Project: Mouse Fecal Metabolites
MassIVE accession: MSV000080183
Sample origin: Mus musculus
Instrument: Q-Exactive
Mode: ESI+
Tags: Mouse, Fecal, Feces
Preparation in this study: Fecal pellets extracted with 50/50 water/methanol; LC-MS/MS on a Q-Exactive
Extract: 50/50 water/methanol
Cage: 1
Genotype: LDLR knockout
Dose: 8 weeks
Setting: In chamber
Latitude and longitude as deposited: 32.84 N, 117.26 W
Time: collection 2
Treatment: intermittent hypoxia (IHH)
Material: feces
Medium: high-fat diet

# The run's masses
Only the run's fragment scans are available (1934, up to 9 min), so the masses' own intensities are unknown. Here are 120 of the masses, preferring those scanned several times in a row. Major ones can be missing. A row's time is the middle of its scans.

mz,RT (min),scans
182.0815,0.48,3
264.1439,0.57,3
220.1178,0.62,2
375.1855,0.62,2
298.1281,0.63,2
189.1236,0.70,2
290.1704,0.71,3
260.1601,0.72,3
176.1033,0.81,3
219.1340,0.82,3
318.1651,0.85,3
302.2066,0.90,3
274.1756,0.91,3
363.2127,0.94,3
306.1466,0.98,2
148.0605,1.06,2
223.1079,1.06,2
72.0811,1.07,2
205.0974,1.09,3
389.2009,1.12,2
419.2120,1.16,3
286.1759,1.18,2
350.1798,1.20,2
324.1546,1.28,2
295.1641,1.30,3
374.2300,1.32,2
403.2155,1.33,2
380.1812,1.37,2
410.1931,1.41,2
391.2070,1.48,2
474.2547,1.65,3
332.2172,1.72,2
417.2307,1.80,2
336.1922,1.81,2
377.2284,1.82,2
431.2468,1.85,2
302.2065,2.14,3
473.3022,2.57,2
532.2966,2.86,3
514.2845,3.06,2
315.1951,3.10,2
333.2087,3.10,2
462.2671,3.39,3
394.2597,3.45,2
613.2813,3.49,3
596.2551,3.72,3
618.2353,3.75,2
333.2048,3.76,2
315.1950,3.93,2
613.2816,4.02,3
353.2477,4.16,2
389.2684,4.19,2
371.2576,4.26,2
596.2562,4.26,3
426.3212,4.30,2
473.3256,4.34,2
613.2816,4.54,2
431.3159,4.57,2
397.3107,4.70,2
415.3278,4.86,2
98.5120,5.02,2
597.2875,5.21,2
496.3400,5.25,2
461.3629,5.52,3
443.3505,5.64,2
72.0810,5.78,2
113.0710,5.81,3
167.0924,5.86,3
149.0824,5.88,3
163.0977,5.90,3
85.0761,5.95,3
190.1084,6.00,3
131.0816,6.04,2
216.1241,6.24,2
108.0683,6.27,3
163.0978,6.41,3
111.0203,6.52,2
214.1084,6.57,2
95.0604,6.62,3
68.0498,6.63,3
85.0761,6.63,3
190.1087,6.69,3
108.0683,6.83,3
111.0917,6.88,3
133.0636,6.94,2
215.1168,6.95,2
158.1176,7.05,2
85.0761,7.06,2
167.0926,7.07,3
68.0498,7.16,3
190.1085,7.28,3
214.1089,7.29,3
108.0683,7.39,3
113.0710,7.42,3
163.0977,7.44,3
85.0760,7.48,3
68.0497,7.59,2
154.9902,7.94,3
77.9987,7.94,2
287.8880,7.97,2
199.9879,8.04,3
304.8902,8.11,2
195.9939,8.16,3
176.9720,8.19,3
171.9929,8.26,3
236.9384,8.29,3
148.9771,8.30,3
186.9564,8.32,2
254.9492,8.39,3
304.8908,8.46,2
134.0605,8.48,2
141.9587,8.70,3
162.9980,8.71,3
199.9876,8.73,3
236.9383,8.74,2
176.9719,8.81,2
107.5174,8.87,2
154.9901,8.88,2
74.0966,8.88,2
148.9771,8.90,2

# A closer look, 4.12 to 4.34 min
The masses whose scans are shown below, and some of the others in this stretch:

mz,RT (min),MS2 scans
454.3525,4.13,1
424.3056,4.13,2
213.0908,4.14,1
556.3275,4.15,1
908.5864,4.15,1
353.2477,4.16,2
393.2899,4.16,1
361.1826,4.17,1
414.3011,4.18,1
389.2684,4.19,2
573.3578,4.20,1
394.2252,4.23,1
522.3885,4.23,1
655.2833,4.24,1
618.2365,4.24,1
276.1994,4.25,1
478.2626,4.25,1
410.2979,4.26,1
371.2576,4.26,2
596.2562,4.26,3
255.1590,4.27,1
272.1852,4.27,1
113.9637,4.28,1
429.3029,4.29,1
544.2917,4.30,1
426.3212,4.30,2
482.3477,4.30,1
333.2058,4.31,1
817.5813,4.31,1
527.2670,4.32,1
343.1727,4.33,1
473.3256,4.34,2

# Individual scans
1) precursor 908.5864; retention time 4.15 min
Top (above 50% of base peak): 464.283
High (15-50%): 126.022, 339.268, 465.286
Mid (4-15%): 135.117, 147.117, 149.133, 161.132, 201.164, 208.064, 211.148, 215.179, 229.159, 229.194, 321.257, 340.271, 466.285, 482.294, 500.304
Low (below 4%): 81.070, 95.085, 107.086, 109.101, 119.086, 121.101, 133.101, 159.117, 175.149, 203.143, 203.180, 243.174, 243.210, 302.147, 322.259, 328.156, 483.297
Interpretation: Low-mass fragments fit 161.132 C12H17+, 135.117 C10H15+. No confident formula. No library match.

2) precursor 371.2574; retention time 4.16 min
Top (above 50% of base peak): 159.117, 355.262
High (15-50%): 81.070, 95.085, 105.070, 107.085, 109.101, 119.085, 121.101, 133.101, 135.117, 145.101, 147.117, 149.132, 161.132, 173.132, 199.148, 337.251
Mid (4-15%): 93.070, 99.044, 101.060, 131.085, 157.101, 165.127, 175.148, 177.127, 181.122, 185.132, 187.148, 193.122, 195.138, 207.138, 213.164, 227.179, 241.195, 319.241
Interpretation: The ion is C24H35O3+. Possibly formed in the source.
Peak formulas, by exact mass:
81.070 C6H9+
93.070 C7H9+
95.085 C7H11+
99.044 C5H7O2+
101.060 C5H9O2+
105.070 C8H9+
107.085 C8H11+
109.101 C8H13+
119.085 C9H11+
121.101 C9H13+
131.085 C10H11+
133.101 C10H13+
135.117 C10H15+
145.101 C11H13+
147.117 C11H15+
149.132 C11H17+
157.101 C12H13+
159.117 C12H15+
161.132 C12H17+
165.127 C11H17O+
173.132 C13H17+
175.148 C13H19+
177.127 C12H17O+
181.122 C11H17O2+
185.132 C14H17+
187.148 C14H19+
193.122 C12H17O2+
195.138 C12H19O2+
199.148 C15H19+
207.138 C13H19O2+
213.164 C16H21+
227.179 C17H23+
241.195 C18H25+

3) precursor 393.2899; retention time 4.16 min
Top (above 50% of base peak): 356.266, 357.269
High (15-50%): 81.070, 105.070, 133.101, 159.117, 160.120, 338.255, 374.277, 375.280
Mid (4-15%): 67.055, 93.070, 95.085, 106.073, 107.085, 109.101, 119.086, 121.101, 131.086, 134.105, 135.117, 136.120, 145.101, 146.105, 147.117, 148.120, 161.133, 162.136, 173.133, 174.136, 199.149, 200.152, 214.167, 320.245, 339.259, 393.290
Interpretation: Losses from the precursor: H2O to 375.280, 2 H2O to 357.269, 3 H2O to 339.259. Low-mass fragments fit 173.133 C13H17+, 161.133 C12H17+, 159.117 C12H15+, 147.117 C11H15+, 145.101 C11H13+, 135.117 C10H15+, 133.101 C10H13+, 131.086 C10H11+, 121.101 C9H13+, 119.086 C9H11+, 109.101 C8H13+, 107.085 C8H11+, 105.070 C8H9+, 95.085 C7H11+, 93.070 C7H9+, 81.070 C6H9+, 67.055 C5H7+. No confident formula. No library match.

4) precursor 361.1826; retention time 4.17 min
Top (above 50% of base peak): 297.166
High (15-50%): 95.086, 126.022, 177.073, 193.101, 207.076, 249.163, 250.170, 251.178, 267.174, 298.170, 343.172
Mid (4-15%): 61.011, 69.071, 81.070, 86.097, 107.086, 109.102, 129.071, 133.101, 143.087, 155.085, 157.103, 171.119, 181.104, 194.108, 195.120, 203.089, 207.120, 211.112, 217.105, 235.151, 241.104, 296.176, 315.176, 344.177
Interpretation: Losses from the precursor: H2O to 343.172, CH2O2 + H2O to 297.166. Low-mass fragments fit 155.085 C12H11+, 133.101 C10H13+, 109.102 C8H13+, 107.086 C8H11+, 95.086 C7H11+, 86.097 C5H12N+, 81.070 C6H9+, 69.071 C5H9+. No confident formula. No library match.

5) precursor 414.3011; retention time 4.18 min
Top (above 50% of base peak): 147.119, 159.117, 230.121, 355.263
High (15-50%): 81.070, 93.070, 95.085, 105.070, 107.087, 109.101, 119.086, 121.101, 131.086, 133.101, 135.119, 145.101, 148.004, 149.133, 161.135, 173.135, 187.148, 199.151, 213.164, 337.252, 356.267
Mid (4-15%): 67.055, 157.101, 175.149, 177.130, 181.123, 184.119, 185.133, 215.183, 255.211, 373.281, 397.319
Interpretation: Tentatively Glycoursodeoxycholic acid, CC(CCC(=O)NCC(=O)O)C1CCC2C3C(O)CC4CC(O)CCC4(C)C3CCC12C or a related isomer (C26H43NO5, [M+H-2H2O]+). Class: Steroids and steroid derivatives.
Peak formulas, by exact mass:
67.055 C5H7+
81.070 C6H9+
93.070 C7H9+
95.085 C7H11+
105.070 C8H9+
107.087 C8H11+
109.101 C8H13+
119.086 C9H11+
121.101 C9H13+
131.086 C10H11+
133.101 C10H13+
145.101 C11H13+
149.133 C11H17+
157.101 C12H13+
159.117 C12H15+
175.149 C13H19+
181.123 C11H17O2+
185.133 C14H17+
187.148 C14H19+
213.164 C16H21+
255.211 C19H27+
337.252 C24H33O+
355.263 C24H35O2+
Structure candidates, most likely first:
Glycoursodeoxycholic acid, CC(CCC(=O)NCC(=O)O)C1CCC2C3C(O)CC4CC(O)CCC4(C)C3CCC12C as [M+H-2H2O]+ (0.20)
Glycohyodeoxycholic acid, CC(CCC(=O)NCC(=O)O)C1CCC2C3CC(O)C4CC(O)CCC4(C)C3CCC12C as [M+H-2H2O]+ (0.08)
CC(CCC(=O)O)C1CCC2C3C(O)CC4CC(OC(=O)CN)CCC4(C)C3CCC12C as [M+H-2H2O]+ (0.07)
CC(CCC(=O)NCC(=O)O)C1CCC2C3CC=C4CC(O)CCC4(C)C3CCC12C as [M+H-H2O]+ (0.04)
not listed (0.61)

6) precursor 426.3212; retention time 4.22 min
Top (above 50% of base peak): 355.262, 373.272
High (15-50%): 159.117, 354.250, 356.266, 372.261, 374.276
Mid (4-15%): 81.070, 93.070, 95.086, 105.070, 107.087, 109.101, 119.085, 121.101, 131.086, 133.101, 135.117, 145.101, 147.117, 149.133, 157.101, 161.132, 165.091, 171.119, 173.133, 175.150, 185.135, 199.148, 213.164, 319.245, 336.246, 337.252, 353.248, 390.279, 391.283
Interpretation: Likely Muricholic acid, CC(CCC(=O)O)C1CCC2C3C(O)C(O)C4CC(O)CCC4(C)C3CCC12C (C24H40O5, [M+NH4]+). Class: Steroids and steroid derivatives.
Peak formulas, by exact mass:
81.070 C6H9+
93.070 C7H9+
95.086 C7H11+
105.070 C8H9+
107.087 C8H11+
109.101 C8H13+
119.085 C9H11+
121.101 C9H13+
131.086 C10H11+
133.101 C10H13+
135.117 C10H15+
145.101 C11H13+
147.117 C11H15+
149.133 C11H17+
157.101 C12H13+
159.117 C12H15+
161.132 C12H17+
165.091 C10H13O2+
173.133 C13H17+
199.148 C15H19+
213.164 C16H21+
337.252 C24H33O+
355.262 C24H35O2+
373.272 C24H37O3+
391.283 C24H39O4+
Structure candidates for C24H40O5 [M+NH4]+, most likely first:
Muricholic acid, CC(CCC(=O)O)C1CCC2C3C(O)C(O)C4CC(O)CCC4(C)C3CCC12C (0.71)
CC(CCC(=O)O)C1CCC2C3C(O)CC4CC(O)CCC4(C)C3C(O)CC12C (0.05)
not listed (0.24)

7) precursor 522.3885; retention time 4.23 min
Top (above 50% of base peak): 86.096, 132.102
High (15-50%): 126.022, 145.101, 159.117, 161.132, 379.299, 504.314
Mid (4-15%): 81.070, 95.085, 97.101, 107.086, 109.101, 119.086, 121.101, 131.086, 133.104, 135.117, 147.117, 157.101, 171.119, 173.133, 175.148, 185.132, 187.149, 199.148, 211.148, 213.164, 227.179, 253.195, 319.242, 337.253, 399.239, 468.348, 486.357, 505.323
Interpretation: Low-mass fragments fit 173.133 C13H17+, 161.132 C12H17+, 159.117 C12H15+, 157.101 C12H13+, 147.117 C11H15+, 145.101 C11H13+, 135.117 C10H15+, 131.086 C10H11+, 121.101 C9H13+, 119.086 C9H11+, 109.101 C8H13+, 107.086 C8H11+, 97.101 C7H13+, 95.085 C7H11+, 86.096 C5H12N+, 81.070 C6H9+. Tentative formulas, best first: C27H57NO6P+ 0.18. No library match.

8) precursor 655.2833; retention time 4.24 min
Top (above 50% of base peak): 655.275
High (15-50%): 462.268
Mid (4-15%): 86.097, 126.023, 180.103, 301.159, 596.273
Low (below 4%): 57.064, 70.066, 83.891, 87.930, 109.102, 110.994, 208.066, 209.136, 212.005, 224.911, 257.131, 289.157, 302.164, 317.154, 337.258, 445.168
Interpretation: Low-mass fragments fit 109.102 C8H13+, 86.097 C5H12N+, 70.066 C4H8N+. No confident formula. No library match.

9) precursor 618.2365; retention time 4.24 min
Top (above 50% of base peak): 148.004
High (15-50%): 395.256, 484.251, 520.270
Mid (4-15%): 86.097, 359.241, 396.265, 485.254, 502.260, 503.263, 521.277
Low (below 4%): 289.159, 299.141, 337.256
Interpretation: Tentatively 3-Sulfocholyltaurine, CC(CCC(=O)NCCS(=O)(=O)O)C1CCC2C3C(O)CC4CC(OS(=O)(=O)O)CCC4(C)C3CC(O)C12C or a related isomer (C26H45NO10S2, [M+Na]+). Class: Steroids and steroid derivatives.
Peak formulas, by exact mass:
86.097 C5H12N+
520.270 C26H43NNaO6S+
Structure candidates for C26H45NO10S2 [M+Na]+, most likely first:
3-Sulfocholyltaurine, CC(CCC(=O)NCCS(=O)(=O)O)C1CCC2C3C(O)CC4CC(OS(=O)(=O)O)CCC4(C)C3CC(O)C12C (0.14)
CC(CCC(=O)NCCS(=O)(=O)O)C1CCC2C3C(OS(=O)(=O)O)CC4CC(O)CCC4(C)C3CC(O)C12C (0.09)
CC(CCC(=O)NCCS(=O)(=O)O)C1CCC2C3C(OS(=O)(=O)O)C(O)C4CC(O)CCC4(C)C3CCC12C (0.07)
not listed (0.70)

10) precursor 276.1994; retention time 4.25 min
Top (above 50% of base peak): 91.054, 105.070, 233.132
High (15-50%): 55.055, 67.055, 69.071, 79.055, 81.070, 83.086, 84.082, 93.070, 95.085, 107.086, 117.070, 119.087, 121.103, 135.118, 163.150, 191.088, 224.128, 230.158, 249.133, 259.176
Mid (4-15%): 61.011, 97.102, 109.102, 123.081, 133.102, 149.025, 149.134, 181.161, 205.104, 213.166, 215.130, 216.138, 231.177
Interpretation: Best ion formula, uncertain: C14H30NO2S+. This scan alone may not settle the call.
Peak formulas, by exact mass:
55.055 C4H7+
61.011 C2H5S+
67.055 C5H7+
69.071 C5H9+
79.055 C6H7+
81.070 C6H9+
83.086 C6H11+
84.082 C5H10N+
91.054 C7H7+
93.070 C7H9+
95.085 C7H11+
97.102 C7H13+
105.070 C8H9+
107.086 C8H11+
109.102 C8H13+
117.070 C9H9+
123.081 C8H11O+
133.102 C10H13+
213.166 C13H25S+
230.158 C12H24NOS+
231.177 C13H27OS+

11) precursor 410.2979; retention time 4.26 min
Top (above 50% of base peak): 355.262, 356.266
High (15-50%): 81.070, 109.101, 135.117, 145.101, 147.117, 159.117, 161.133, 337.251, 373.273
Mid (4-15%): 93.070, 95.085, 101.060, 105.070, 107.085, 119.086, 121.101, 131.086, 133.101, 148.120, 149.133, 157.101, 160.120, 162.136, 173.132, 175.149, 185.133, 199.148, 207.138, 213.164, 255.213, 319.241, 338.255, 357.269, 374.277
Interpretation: [M+H]+ of C24H40O5; probably Muricholic acid, CC(CCC(=O)O)C1CCC2C3C(O)C(O)C4CC(O)CCC4(C)C3CCC12C or a near isomer. Class: Steroids and steroid derivatives. What was isolated is the M+1 isotope of that ion.

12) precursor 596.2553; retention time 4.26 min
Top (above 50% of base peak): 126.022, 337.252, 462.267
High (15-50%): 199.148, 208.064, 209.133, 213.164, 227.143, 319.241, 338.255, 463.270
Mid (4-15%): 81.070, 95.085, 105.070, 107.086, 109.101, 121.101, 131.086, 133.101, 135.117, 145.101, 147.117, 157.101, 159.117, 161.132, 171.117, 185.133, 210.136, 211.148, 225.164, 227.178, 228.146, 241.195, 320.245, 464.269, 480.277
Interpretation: Elutes with scan 9, and together they fit one molecule, C26H45NO10S2, as [M+Na]+ there and [M+H]+ here. Tentatively 3-Sulfocholyltaurine, CC(CCC(=O)NCCS(=O)(=O)O)C1CCC2C3C(O)CC4CC(OS(=O)(=O)O)CCC4(C)C3CC(O)C12C or a related isomer (C26H45NO10S2, [M+H]+). Class: Steroids and steroid derivatives.
Peak formulas, by exact mass:
81.070 C6H9+
95.085 C7H11+
105.070 C8H9+
107.086 C8H11+
109.101 C8H13+
121.101 C9H13+
126.022 C2H8NO3S+
131.086 C10H11+
133.101 C10H13+
135.117 C10H15+
145.101 C11H13+
147.117 C11H15+
157.101 C12H13+
159.117 C12H15+
161.132 C12H17+
171.117 C13H15+
185.133 C14H17+
199.148 C15H19+
208.064 C7H14NO4S+
209.133 C16H17+
211.148 C16H19+
213.164 C16H21+
225.164 C17H21+
227.143 C16H19O+
227.178 C17H23+
241.195 C18H25+
319.241 C24H31+
337.252 C24H33O+
462.267 C22H40NO9+
Structure candidates for C26H45NO10S2 [M+H]+, most likely first:
3-Sulfocholyltaurine, CC(CCC(=O)NCCS(=O)(=O)O)C1CCC2C3C(O)CC4CC(OS(=O)(=O)O)CCC4(C)C3CC(O)C12C (0.40)
CC(CCC(=O)NCCS(=O)(=O)O)C1CCC2C3C(OS(=O)(=O)O)CC4CC(O)CCC4(C)C3CC(O)C12C (0.13)
CC(CCC(=O)NCCS(=O)(=O)O)C1CCC2C3C(OS(=O)(=O)O)C(O)C4CC(O)CCC4(C)C3CCC12C (0.06)
not listed (0.41)

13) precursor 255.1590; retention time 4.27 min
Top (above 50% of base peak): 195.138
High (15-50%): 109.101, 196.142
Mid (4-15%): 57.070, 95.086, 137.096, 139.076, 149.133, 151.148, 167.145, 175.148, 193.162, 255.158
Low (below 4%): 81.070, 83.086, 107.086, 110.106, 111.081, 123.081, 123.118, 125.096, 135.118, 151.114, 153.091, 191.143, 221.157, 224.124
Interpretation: C14H23O4+; most likely C14H22O4 as [M+H]+. No structure assigned.
Peak formulas, by exact mass:
57.070 C4H9+
95.086 C7H11+
109.101 C8H13+
137.096 C9H13O+
139.076 C8H11O2+
149.133 C11H17+
151.148 C11H19+
175.148 C13H19+
195.138 C12H19O2+
255.158 precursor

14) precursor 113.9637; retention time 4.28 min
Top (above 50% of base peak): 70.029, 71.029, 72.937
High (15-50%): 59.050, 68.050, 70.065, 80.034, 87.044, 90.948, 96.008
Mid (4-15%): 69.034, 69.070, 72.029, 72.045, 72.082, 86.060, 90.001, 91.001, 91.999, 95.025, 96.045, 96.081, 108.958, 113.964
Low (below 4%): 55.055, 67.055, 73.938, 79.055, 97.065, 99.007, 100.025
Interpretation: Likely iron adduct ion: FeC2H4NO+. This scan alone may not settle the call.

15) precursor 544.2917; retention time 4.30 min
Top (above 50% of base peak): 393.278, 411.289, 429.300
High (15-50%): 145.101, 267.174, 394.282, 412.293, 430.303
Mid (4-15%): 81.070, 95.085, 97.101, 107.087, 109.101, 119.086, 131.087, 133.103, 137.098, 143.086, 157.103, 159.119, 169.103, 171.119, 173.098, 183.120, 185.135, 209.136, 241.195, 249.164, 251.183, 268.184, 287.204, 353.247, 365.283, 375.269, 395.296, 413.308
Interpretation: C27H46NO8S+; most likely C27H42O8S as [M+NH4]+. No structure assigned.

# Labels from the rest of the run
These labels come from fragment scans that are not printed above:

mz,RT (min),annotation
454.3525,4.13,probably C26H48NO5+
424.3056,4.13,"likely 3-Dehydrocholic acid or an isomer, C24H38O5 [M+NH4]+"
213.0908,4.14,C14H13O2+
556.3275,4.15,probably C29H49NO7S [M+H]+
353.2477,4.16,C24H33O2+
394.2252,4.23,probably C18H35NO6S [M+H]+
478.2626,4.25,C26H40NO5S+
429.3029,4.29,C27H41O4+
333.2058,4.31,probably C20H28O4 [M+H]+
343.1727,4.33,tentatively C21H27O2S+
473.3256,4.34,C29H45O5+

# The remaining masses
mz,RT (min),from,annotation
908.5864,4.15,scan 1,unlabelled
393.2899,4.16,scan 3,unlabelled
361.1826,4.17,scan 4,unlabelled
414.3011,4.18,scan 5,"tentatively Glycoursodeoxycholic acid or an isomer, C26H43NO5 [M+H-2H2O]+"
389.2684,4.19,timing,probably [M+H-H2O]+ of the molecule that gives 424.3056 (likely 3-Dehydrocholic acid or an isomer)
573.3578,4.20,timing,probably [M+NH4]+ of the molecule that gives 556.3275 (C29H49NO7S)
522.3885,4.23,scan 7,unlabelled
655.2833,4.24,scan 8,unlabelled
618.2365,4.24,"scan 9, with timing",probably [M+Na]+ of the molecule that gives 596.2562 (tentatively 3-Sulfocholyltaurine or an isomer)
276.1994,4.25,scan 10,tentatively C14H30NO2S+
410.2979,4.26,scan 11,perhaps an isotope peak of C24H41O5+
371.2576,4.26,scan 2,C24H35O3+
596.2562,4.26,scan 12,"tentatively 3-Sulfocholyltaurine or an isomer, C26H45NO10S2 [M+H]+"
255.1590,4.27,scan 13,probably C14H22O4 [M+H]+
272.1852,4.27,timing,probably [M+NH4]+ of the molecule that gives 255.1590 (C14H22O4)
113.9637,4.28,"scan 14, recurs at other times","probably an iron adduct ion (perhaps background, or a peak's tail)"
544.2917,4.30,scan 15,probably C27H42O8S [M+NH4]+
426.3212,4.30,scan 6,"likely Muricholic acid, C24H40O5 [M+NH4]+"
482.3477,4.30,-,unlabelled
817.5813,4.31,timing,probably [2M+H]+ of the molecule that gives 426.3212 (likely Muricholic acid)
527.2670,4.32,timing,probably [M+H]+ of the molecule that gives 544.2917 (C27H42O8S)

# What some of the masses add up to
- At 4.13 min, 2 masses probably come from one molecule, likely 3-Dehydrocholic acid or an isomer (C24H38O5): 424.3056 [M+NH4]+ and 389.2684 [M+H-H2O]+.
- At 4.15 min, 2 masses probably come from one molecule, C29H49NO7S: 556.3275 [M+H]+ and 573.3578 [M+NH4]+.
- At 4.26 min, 2 masses probably come from one molecule, tentatively 3-Sulfocholyltaurine or an isomer (C26H45NO10S2): 596.2562 [M+H]+ and 618.2365 [M+Na]+.
- At 4.27 min, 2 masses probably come from one molecule, C14H22O4: 255.1590 [M+H]+ and 272.1852 [M+NH4]+.
- At 4.30 min, 2 masses probably come from one molecule, C27H42O8S: 544.2917 [M+NH4]+ and 527.2670 [M+H]+.
- At 4.30 min, 2 masses probably come from one molecule, likely Muricholic acid (C24H40O5): 426.3212 [M+NH4]+ and 817.5813 [2M+H]+.